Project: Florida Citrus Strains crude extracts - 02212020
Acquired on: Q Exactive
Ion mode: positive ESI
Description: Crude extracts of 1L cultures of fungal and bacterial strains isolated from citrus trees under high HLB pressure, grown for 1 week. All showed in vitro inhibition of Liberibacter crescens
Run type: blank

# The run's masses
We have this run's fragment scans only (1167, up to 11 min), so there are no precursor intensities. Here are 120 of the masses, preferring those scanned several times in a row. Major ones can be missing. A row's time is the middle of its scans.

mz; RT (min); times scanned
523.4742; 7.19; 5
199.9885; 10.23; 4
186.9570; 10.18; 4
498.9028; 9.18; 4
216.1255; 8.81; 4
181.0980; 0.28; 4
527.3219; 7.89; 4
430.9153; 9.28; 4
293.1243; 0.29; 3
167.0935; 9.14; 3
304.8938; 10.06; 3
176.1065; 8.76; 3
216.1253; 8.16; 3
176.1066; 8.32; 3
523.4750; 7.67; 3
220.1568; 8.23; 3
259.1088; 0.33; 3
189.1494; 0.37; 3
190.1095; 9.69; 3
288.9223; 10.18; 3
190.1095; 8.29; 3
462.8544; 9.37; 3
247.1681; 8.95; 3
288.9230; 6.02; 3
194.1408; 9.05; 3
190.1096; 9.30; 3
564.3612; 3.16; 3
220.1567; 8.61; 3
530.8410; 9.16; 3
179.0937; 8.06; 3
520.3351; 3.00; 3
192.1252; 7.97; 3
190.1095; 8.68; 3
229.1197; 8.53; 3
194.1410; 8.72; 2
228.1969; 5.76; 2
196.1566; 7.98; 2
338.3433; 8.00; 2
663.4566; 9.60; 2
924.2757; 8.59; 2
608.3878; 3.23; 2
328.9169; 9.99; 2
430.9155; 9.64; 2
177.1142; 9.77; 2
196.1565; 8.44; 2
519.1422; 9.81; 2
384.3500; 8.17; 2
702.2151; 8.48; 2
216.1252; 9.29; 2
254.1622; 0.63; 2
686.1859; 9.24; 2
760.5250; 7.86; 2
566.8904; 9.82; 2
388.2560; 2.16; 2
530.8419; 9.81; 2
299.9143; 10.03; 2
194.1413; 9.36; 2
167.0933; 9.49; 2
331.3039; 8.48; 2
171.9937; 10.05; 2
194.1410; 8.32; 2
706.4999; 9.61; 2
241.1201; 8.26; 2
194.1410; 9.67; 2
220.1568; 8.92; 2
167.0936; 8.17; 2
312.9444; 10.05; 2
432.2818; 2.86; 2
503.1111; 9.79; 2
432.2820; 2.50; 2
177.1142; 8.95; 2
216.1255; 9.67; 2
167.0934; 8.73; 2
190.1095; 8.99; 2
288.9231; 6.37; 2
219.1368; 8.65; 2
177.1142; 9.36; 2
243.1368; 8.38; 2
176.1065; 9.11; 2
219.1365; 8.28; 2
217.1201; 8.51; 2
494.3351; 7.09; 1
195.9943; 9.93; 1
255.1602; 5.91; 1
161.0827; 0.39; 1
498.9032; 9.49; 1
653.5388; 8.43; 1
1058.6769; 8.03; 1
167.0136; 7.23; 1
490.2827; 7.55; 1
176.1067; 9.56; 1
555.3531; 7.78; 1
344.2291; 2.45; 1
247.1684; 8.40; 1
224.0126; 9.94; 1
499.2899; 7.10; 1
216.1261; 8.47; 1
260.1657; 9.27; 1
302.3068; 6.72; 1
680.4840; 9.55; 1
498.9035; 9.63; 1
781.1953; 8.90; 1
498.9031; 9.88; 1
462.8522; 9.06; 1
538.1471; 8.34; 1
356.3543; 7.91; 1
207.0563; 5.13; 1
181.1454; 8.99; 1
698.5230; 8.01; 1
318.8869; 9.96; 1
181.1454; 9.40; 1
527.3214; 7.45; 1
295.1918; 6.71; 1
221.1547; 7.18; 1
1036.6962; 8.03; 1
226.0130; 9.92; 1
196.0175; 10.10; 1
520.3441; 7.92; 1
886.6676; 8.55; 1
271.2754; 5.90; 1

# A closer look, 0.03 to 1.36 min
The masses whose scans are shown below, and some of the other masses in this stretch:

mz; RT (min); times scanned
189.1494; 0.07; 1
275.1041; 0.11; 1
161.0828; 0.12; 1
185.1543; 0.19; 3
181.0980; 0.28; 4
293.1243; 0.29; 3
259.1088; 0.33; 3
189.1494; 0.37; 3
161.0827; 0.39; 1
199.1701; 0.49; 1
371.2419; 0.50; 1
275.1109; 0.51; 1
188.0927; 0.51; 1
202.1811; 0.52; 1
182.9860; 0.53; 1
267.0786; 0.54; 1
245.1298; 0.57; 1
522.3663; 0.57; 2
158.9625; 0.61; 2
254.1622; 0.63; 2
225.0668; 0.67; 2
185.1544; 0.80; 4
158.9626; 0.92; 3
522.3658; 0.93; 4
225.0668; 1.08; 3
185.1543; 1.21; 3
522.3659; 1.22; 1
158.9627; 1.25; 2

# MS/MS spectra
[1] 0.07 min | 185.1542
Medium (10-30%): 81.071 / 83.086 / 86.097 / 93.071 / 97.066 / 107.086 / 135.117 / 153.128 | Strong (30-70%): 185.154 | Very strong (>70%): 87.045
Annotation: Mass differences fit CH4O to 153.128. Low-mass fragments fit 153.128 C10H17O+, 97.066 C6H9O+, 87.045 C4H7O2+, 83.086 C6H11+, 81.071 C6H9+.

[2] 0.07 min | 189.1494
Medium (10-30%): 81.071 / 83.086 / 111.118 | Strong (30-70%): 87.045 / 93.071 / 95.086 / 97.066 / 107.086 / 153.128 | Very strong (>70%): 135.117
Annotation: Tentatively 3-Hydroxydecanoic acid, CCCCCCCC(O)CC(=O)O or a related isomer (C10H20O3, [M+H]+). Class: Hydroxy acids and derivatives.
Peak assignments: 81.071 = C6H9+; 83.086 = C6H11+; 87.045 = C4H7O2+; 93.071 = C7H9+; 95.086 = C7H11+; 97.066 = C6H9O+; 107.086 = C8H11+; 111.118 = C8H15+; 135.117 = C10H15+; 153.128 = C10H17O+

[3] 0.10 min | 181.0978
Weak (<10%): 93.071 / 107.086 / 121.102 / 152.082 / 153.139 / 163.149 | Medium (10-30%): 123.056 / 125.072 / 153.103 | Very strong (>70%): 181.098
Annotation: Ion formula probably C9H13N2O2+.
Peak assignments: 93.071 = C7H9+; 107.086 = C8H11+; 123.056 = C6H7N2O+; 125.072 = C6H9N2O+; 153.103 = C8H13N2O+; 181.098 = precursor

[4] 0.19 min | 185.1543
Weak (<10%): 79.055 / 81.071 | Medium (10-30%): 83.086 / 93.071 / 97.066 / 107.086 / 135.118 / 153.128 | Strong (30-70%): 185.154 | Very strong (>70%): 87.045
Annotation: A weak lead: FA 10:1 methyl ester, C11H20O2, [M+H]+.
Peak assignments: 79.055 = C6H7+; 81.071 = C6H9+; 83.086 = C6H11+; 87.045 = C4H7O2+; 93.071 = C7H9+; 97.066 = C6H9O+; 107.086 = C8H11+; 135.118 = C10H15+; 153.128 = C10H17O+; 185.154 = precursor

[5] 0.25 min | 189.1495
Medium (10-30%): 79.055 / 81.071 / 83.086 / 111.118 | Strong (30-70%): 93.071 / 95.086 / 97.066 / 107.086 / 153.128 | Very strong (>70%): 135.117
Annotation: Likely formula C10H20O3 ([M+H]+, ion C10H21O3+).
Peak assignments: 79.055 = C6H7+; 81.071 = C6H9+; 83.086 = C6H11+; 93.071 = C7H9+; 95.086 = C7H11+; 97.066 = C6H9O+; 107.086 = C8H11+; 111.118 = C8H15+; 135.117 = C10H15+; 153.128 = C10H17O+
Candidates for C10H20O3 [M+H]+, with the chance of each: 10-Hydroxydecanoic acid, O=C(O)CCCCCCCCCO: 0.06; 3-Hydroxydecanoic acid, CCCCCCCC(O)CC(=O)O: 0.05; other: 0.89

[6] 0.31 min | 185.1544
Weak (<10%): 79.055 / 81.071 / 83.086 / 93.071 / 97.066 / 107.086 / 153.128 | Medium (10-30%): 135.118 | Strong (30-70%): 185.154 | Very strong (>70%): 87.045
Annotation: A weak lead: FA 10:1 methyl ester, C11H20O2, [M+H]+.
Peak assignments: 79.055 = C6H7+; 81.071 = C6H9+; 83.086 = C6H11+; 87.045 = C4H7O2+; 93.071 = C7H9+; 97.066 = C6H9O+; 107.086 = C8H11+; 135.118 = C10H15+; 153.128 = C10H17O+; 185.154 = precursor

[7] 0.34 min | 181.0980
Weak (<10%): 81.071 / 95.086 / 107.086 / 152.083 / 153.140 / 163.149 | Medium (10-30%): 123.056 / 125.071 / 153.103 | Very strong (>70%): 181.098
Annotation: Ion formula probably C9H13N2O2+.
Peak assignments: 81.071 = C6H9+; 95.086 = C7H11+; 107.086 = C8H11+; 123.056 = C6H7N2O+; 125.071 = C6H9N2O+; 153.103 = C8H13N2O+; 181.098 = precursor

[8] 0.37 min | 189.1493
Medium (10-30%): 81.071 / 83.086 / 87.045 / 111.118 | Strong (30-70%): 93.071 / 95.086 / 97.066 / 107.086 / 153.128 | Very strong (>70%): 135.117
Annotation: Tentatively 3-Hydroxydecanoic acid, CCCCCCCC(O)CC(=O)O or a related isomer (C10H20O3, [M+H]+).
Peak assignments: 81.071 = C6H9+; 83.086 = C6H11+; 87.045 = C4H7O2+; 93.071 = C7H9+; 95.086 = C7H11+; 97.066 = C6H9O+; 107.086 = C8H11+; 111.118 = C8H15+; 135.117 = C10H15+; 153.128 = C10H17O+

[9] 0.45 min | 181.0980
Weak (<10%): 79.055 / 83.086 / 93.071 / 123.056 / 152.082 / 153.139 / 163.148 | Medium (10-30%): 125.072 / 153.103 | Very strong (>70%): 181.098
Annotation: Ion formula probably C9H13N2O2+.
Peak assignments: 79.055 = C6H7+; 83.086 = C6H11+; 93.071 = C7H9+; 123.056 = C6H7N2O+; 125.072 = C6H9N2O+; 153.103 = C8H13N2O+; 181.098 = precursor

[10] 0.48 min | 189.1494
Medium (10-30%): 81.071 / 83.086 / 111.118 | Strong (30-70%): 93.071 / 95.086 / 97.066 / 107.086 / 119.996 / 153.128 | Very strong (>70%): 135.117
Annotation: Tentatively 3-Hydroxydecanoic acid, CCCCCCCC(O)CC(=O)O or a related isomer (C10H20O3, [M+H]+).
Peak assignments: 81.071 = C6H9+; 83.086 = C6H11+; 93.071 = C7H9+; 95.086 = C7H11+; 97.066 = C6H9O+; 107.086 = C8H11+; 111.118 = C8H15+; 135.117 = C10H15+; 153.128 = C10H17O+

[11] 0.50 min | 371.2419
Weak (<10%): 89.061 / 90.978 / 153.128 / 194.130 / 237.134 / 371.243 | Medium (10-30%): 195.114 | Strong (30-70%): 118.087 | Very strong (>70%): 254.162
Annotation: Low-mass fragments fit 118.087 C5H12NO2+.

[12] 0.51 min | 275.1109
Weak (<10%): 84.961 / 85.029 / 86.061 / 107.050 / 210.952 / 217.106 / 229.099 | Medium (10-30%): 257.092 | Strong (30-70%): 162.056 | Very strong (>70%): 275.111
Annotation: Low-mass fragments fit 107.050 C7H7O+, 86.061 C4H8NO+, 85.029 C4H5O2+.

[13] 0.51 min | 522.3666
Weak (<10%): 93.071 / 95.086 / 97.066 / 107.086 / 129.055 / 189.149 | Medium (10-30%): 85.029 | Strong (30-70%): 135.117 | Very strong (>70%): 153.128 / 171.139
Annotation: Likely formula C26H48O9 ([M+NH4]+, ion C26H52NO9+).
Peak assignments: 85.029 = C4H5O2+; 93.071 = C7H9+; 95.086 = C7H11+; 97.066 = C6H9O+; 107.086 = C8H11+; 129.055 = C6H9O3+; 135.117 = C10H15+; 153.128 = C10H17O+; 171.139 = C10H19O2+; 189.149 = C10H21O3+

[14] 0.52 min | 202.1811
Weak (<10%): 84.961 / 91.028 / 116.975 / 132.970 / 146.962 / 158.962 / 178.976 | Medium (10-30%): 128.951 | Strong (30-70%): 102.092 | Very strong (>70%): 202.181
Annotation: Likely formula C11H23NO2 ([M+H]+, ion C11H24NO2+).
Peak assignments: 102.092 = C5H12NO+; 202.181 = precursor
Candidates for C11H23NO2 [M+H]+, with the chance of each: 4-Hydroxy-1-(2-hydroxyethyl)-2,2,6,6-tetramethylpiperidine, CC1(C)CC(O)CC(C)(C)N1CCO: 0.31; other: 0.69

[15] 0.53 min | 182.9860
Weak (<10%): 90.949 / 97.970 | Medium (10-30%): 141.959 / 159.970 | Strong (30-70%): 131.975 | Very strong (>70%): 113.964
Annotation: Reads as inorganic or metal-containing ion.

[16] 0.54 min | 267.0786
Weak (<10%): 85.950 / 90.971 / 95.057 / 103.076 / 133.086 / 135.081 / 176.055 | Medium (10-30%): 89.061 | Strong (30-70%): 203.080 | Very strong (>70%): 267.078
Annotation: Tentatively Cyclo(L-Pro-OMet), C[S+]([O-])CCC1NC(=O)C2CCCN2C1=O or a related isomer (C10H16N2O3S, [M+Na]+). Class: Carboxylic acids and derivatives. Another ion of the same compound would help confirm this.
Peak assignments: 89.061 = C4H9O2+; 103.076 = C5H11O2+; 133.086 = C6H13O3+; 135.081 = C9H11O+; 203.080 = C9H12N2NaO2+; 267.078 = precursor

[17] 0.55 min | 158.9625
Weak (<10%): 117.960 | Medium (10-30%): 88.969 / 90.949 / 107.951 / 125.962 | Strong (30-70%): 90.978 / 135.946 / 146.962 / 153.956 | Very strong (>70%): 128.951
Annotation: Reads as salt cluster ion.

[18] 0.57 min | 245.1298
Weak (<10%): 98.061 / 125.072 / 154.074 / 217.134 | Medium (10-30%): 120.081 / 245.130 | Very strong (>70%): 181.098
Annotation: [M+H]+ of C14H16N2O2; probably cyclo(L-Phe-D-Pro), O=C1NC(Cc2ccccc2)C(=O)N2CCCC12 or a near isomer. Class: Carboxylic acids and derivatives.
Peak assignments: 120.081 = C8H10N+; 125.072 = C6H9N2O+; 181.098 = C9H13N2O2+; 245.130 = precursor
Candidates, with the chance of each: cyclo(L-Phe-D-Pro), O=C1NC(Cc2ccccc2)C(=O)N2CCCC12 as [M+H]+: 0.44; Prolylyphenylalanine, O=C(O)C(Cc1ccccc1)NC(=O)C1CCCN1 as [M+H-H2O]+: 0.03; other: 0.53

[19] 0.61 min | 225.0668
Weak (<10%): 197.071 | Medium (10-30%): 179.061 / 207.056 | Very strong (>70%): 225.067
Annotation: [M+H]+ of C13H8N2O2; probably phenazine-1-carboxylic acid, O=C(O)c1cccc2nc3ccccc3nc12 or a near isomer. Class: Diazanaphthalenes.
Peak assignments: 179.061 = C12H7N2+; 197.071 = C12H9N2O+; 207.056 = C13H7N2O+; 225.067 = precursor
Candidates for C13H8N2O2 [M+H]+, with the chance of each: phenazine-1-carboxylic acid, O=C(O)c1cccc2nc3ccccc3nc12: 0.45; other: 0.55

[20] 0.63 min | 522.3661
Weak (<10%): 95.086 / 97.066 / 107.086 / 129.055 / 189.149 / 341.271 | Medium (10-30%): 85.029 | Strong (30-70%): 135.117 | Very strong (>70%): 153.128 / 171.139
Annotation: Likely formula C26H48O9 ([M+NH4]+, ion C26H52NO9+).
Peak assignments: 85.029 = C4H5O2+; 95.086 = C7H11+; 97.066 = C6H9O+; 107.086 = C8H11+; 129.055 = C6H9O3+; 135.117 = C10H15+; 153.128 = C10H17O+; 171.139 = C10H19O2+; 189.149 = C10H21O3+; 341.271 = C20H37O4+

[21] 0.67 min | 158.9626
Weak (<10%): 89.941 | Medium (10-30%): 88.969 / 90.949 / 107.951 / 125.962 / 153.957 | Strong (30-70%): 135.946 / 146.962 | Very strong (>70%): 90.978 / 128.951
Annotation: Reads as salt cluster ion.

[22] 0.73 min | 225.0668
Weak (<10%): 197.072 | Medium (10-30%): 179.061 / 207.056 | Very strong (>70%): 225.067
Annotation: [M+H]+ of C13H8N2O2; probably phenazine-1-carboxylic acid, O=C(O)c1cccc2nc3ccccc3nc12 or a near isomer.
Peak assignments: 179.061 = C12H7N2+; 197.072 = C12H9N2O+; 207.056 = C13H7N2O+; 225.067 = precursor
Candidates for C13H8N2O2 [M+H]+, with the chance of each: phenazine-1-carboxylic acid, O=C(O)c1cccc2nc3ccccc3nc12: 0.45; other: 0.55

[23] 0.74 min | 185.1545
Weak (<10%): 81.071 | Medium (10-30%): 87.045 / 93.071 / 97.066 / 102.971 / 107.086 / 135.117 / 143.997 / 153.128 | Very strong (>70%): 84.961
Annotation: The ion is C11H21O2+. Some main peaks are unassigned, so the spectrum may be mixed.

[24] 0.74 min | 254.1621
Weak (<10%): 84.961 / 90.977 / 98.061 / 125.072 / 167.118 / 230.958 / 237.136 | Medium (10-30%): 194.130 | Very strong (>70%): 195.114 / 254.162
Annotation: Tentatively Verpacamide A, NC(N)=NCCCC1NC(=O)C2CCCN2C1=O or a related isomer (C11H19N5O2, [M+H]+).
Peak assignments: 167.118 = C9H15N2O+; 194.130 = C10H16N3O+; 195.114 = C10H15N2O2+; 237.136 = C11H17N4O2+; 254.162 = precursor

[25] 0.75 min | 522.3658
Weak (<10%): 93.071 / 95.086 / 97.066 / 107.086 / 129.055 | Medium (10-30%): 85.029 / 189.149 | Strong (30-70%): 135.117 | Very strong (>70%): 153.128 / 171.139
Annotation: Likely formula C26H48O9 ([M+NH4]+, ion C26H52NO9+).
Peak assignments: 85.029 = C4H5O2+; 93.071 = C7H9+; 95.086 = C7H11+; 97.066 = C6H9O+; 107.086 = C8H11+; 129.055 = C6H9O3+; 135.117 = C10H15+; 153.128 = C10H17O+; 171.139 = C10H19O2+; 189.149 = C10H21O3+

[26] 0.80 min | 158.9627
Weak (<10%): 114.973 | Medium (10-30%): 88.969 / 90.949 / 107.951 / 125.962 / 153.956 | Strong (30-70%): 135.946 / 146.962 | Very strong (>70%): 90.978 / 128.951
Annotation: Reads as salt cluster ion.

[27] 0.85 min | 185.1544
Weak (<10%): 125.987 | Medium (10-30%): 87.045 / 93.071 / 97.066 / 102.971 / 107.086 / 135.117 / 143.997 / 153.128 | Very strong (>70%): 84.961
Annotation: The ion is C11H21O2+. Some main peaks are unassigned, so the spectrum may be mixed.

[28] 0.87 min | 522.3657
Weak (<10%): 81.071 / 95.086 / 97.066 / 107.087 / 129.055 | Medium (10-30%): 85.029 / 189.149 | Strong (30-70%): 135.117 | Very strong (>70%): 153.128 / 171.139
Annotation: Likely formula C26H48O9 ([M+NH4]+, ion C26H52NO9+).
Peak assignments: 81.071 = C6H9+; 85.029 = C4H5O2+; 95.086 = C7H11+; 97.066 = C6H9O+; 107.087 = C8H11+; 129.055 = C6H9O3+; 135.117 = C10H15+; 153.128 = C10H17O+; 171.139 = C10H19O2+; 189.149 = C10H21O3+

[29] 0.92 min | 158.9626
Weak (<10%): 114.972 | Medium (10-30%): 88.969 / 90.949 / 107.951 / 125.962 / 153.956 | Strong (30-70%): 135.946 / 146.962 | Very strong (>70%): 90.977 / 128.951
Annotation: Reads as salt cluster ion.

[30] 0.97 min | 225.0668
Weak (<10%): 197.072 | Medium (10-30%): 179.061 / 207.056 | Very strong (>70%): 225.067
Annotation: [M+H]+ of C13H8N2O2; probably phenazine-1-carboxylic acid, O=C(O)c1cccc2nc3ccccc3nc12 or a near isomer.
Peak assignments: 179.061 = C12H7N2+; 197.072 = C12H9N2O+; 207.056 = C13H7N2O+; 225.067 = precursor
Candidates for C13H8N2O2 [M+H]+, with the chance of each: phenazine-1-carboxylic acid, O=C(O)c1cccc2nc3ccccc3nc12: 0.45; other: 0.55

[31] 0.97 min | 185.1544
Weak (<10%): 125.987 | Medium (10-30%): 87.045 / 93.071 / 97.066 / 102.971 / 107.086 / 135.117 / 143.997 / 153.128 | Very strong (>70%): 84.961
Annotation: The ion is C11H21O2+. Some main peaks are unassigned, so the spectrum may be mixed.

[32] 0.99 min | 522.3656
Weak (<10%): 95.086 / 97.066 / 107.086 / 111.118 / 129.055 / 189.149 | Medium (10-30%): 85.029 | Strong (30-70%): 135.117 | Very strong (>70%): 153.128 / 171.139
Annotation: Likely formula C26H48O9 ([M+NH4]+, ion C26H52NO9+). Class: Fatty Acyls.
Peak assignments: 85.029 = C4H5O2+; 95.086 = C7H11+; 97.066 = C6H9O+; 107.086 = C8H11+; 111.118 = C8H15+; 129.055 = C6H9O3+; 135.117 = C10H15+; 153.128 = C10H17O+; 171.139 = C10H19O2+; 189.149 = C10H21O3+

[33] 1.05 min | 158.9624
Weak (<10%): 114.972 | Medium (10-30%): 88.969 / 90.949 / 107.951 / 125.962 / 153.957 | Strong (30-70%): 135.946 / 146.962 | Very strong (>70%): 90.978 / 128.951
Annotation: Reads as salt cluster ion.

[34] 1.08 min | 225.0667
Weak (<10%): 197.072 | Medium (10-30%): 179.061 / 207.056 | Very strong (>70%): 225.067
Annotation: [M+H]+ of C13H8N2O2; probably phenazine-1-carboxylic acid, O=C(O)c1cccc2nc3ccccc3nc12 or a near isomer.
Peak assignments: 179.061 = C12H7N2+; 197.072 = C12H9N2O+; 207.056 = C13H7N2O+; 225.067 = precursor
Candidates for C13H8N2O2 [M+H]+, with the chance of each: phenazine-1-carboxylic acid, O=C(O)c1cccc2nc3ccccc3nc12: 0.45; other: 0.55

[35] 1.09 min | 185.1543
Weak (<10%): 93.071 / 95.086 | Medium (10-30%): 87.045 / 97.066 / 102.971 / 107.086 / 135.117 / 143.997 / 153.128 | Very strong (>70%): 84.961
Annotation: The ion is C11H21O2+. Some main peaks are unassigned, so the spectrum may be mixed.

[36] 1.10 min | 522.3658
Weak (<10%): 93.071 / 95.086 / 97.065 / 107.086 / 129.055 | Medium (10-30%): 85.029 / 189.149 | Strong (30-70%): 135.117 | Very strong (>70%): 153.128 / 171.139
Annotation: Likely formula C26H48O9 ([M+NH4]+, ion C26H52NO9+). Class: Fatty Acyls.
Peak assignments: 85.029 = C4H5O2+; 93.071 = C7H9+; 95.086 = C7H11+; 97.065 = C6H9O+; 107.086 = C8H11+; 129.055 = C6H9O3+; 135.117 = C10H15+; 153.128 = C10H17O+; 171.139 = C10H19O2+; 189.149 = C10H21O3+

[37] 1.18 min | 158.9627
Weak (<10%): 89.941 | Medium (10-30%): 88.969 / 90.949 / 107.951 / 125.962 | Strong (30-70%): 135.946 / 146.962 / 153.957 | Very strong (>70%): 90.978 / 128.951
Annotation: Reads as salt cluster ion.

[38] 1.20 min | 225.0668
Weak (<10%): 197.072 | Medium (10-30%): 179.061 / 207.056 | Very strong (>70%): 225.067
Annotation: [M+H]+ of C13H8N2O2; probably phenazine-1-carboxylic acid, O=C(O)c1cccc2nc3ccccc3nc12 or a near isomer. Class: Diazanaphthalenes.
Peak assignments: 179.061 = C12H7N2+; 197.072 = C12H9N2O+; 207.056 = C13H7N2O+; 225.067 = precursor
Candidates for C13H8N2O2 [M+H]+, with the chance of each: phenazine-1-carboxylic acid, O=C(O)c1cccc2nc3ccccc3nc12: 0.45; other: 0.55

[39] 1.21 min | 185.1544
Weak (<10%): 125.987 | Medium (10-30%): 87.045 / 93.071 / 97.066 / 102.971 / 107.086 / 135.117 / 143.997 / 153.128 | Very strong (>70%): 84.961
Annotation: The ion is C11H21O2+. Some main peaks are unassigned, so the spectrum may be mixed.

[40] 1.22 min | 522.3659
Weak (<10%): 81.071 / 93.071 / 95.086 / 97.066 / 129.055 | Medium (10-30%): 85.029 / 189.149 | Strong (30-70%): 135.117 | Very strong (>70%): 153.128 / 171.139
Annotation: Likely formula C26H48O9 ([M+NH4]+, ion C26H52NO9+).
Peak assignments: 81.071 = C6H9+; 85.029 = C4H5O2+; 93.071 = C7H9+; 95.086 = C7H11+; 97.066 = C6H9O+; 129.055 = C6H9O3+; 135.117 = C10H15+; 153.128 = C10H17O+; 171.139 = C10H19O2+; 189.149 = C10H21O3+

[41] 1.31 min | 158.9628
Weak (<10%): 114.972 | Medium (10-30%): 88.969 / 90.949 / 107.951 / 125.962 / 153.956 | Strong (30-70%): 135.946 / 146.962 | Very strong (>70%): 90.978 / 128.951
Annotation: Reads as salt cluster ion.

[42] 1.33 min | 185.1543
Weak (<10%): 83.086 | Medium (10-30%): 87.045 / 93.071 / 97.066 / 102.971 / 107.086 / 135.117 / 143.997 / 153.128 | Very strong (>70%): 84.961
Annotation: The ion is C11H21O2+. Some main peaks are unassigned, so the spectrum may be mixed.

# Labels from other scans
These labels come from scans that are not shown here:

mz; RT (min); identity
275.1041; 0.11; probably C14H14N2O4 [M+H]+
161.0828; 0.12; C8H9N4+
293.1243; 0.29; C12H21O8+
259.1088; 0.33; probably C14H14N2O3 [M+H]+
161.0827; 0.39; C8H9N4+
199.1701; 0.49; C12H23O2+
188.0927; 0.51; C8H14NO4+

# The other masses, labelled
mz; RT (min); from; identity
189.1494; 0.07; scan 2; tentatively 3-Hydroxydecanoic acid or an isomer, C10H20O3 [M+H]+
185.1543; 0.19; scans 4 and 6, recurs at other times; tentatively FA 10:1 methyl ester, C11H20O2 [M+H]+ (perhaps background, or a peak's tail)
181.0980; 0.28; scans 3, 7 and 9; tentatively C9H13N2O2+
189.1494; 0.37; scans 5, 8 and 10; tentatively 3-Hydroxydecanoic acid or an isomer, C10H20O3 [M+H]+
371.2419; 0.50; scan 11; unknown
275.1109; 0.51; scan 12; unknown
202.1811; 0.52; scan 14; probably C11H23NO2 [M+H]+
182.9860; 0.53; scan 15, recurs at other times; probably an inorganic or metal-containing ion (perhaps background, or a peak's tail)
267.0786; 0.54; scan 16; tentatively Cyclo(L-Pro-OMet) or an isomer, C10H16N2O3S [M+Na]+
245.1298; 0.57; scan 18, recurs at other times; likely cyclo(L-Phe-D-Pro) or an isomer, C14H16N2O2 [M+H]+ (perhaps background, or a peak's tail)
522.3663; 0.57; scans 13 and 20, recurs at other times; probably C26H48O9 [M+NH4]+ (perhaps background, or a peak's tail)
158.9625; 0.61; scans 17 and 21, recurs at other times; probably a salt cluster ion (perhaps background, or a peak's tail)
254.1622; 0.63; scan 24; tentatively Verpacamide A or an isomer, C11H19N5O2 [M+H]+
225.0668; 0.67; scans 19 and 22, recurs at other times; likely phenazine-1-carboxylic acid or an isomer, C13H8N2O2 [M+H]+ (perhaps background, or a peak's tail)
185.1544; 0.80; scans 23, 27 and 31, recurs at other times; probably C11H21O2+ (the spectrum may be mixed) (perhaps background, or a peak's tail)
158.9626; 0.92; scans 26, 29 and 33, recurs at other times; probably a salt cluster ion (perhaps background, or a peak's tail)
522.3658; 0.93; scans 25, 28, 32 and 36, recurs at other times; probably C26H48O9 [M+NH4]+ (perhaps background, or a peak's tail)
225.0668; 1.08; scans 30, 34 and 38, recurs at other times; likely phenazine-1-carboxylic acid or an isomer, C13H8N2O2 [M+H]+ (perhaps background, or a peak's tail)
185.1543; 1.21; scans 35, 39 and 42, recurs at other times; probably C11H21O2+ (the spectrum may be mixed) (perhaps background, or a peak's tail)
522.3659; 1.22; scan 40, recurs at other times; probably C26H48O9 [M+NH4]+ (perhaps background, or a peak's tail)
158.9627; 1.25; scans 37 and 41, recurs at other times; probably a salt cluster ion (perhaps background, or a peak's tail)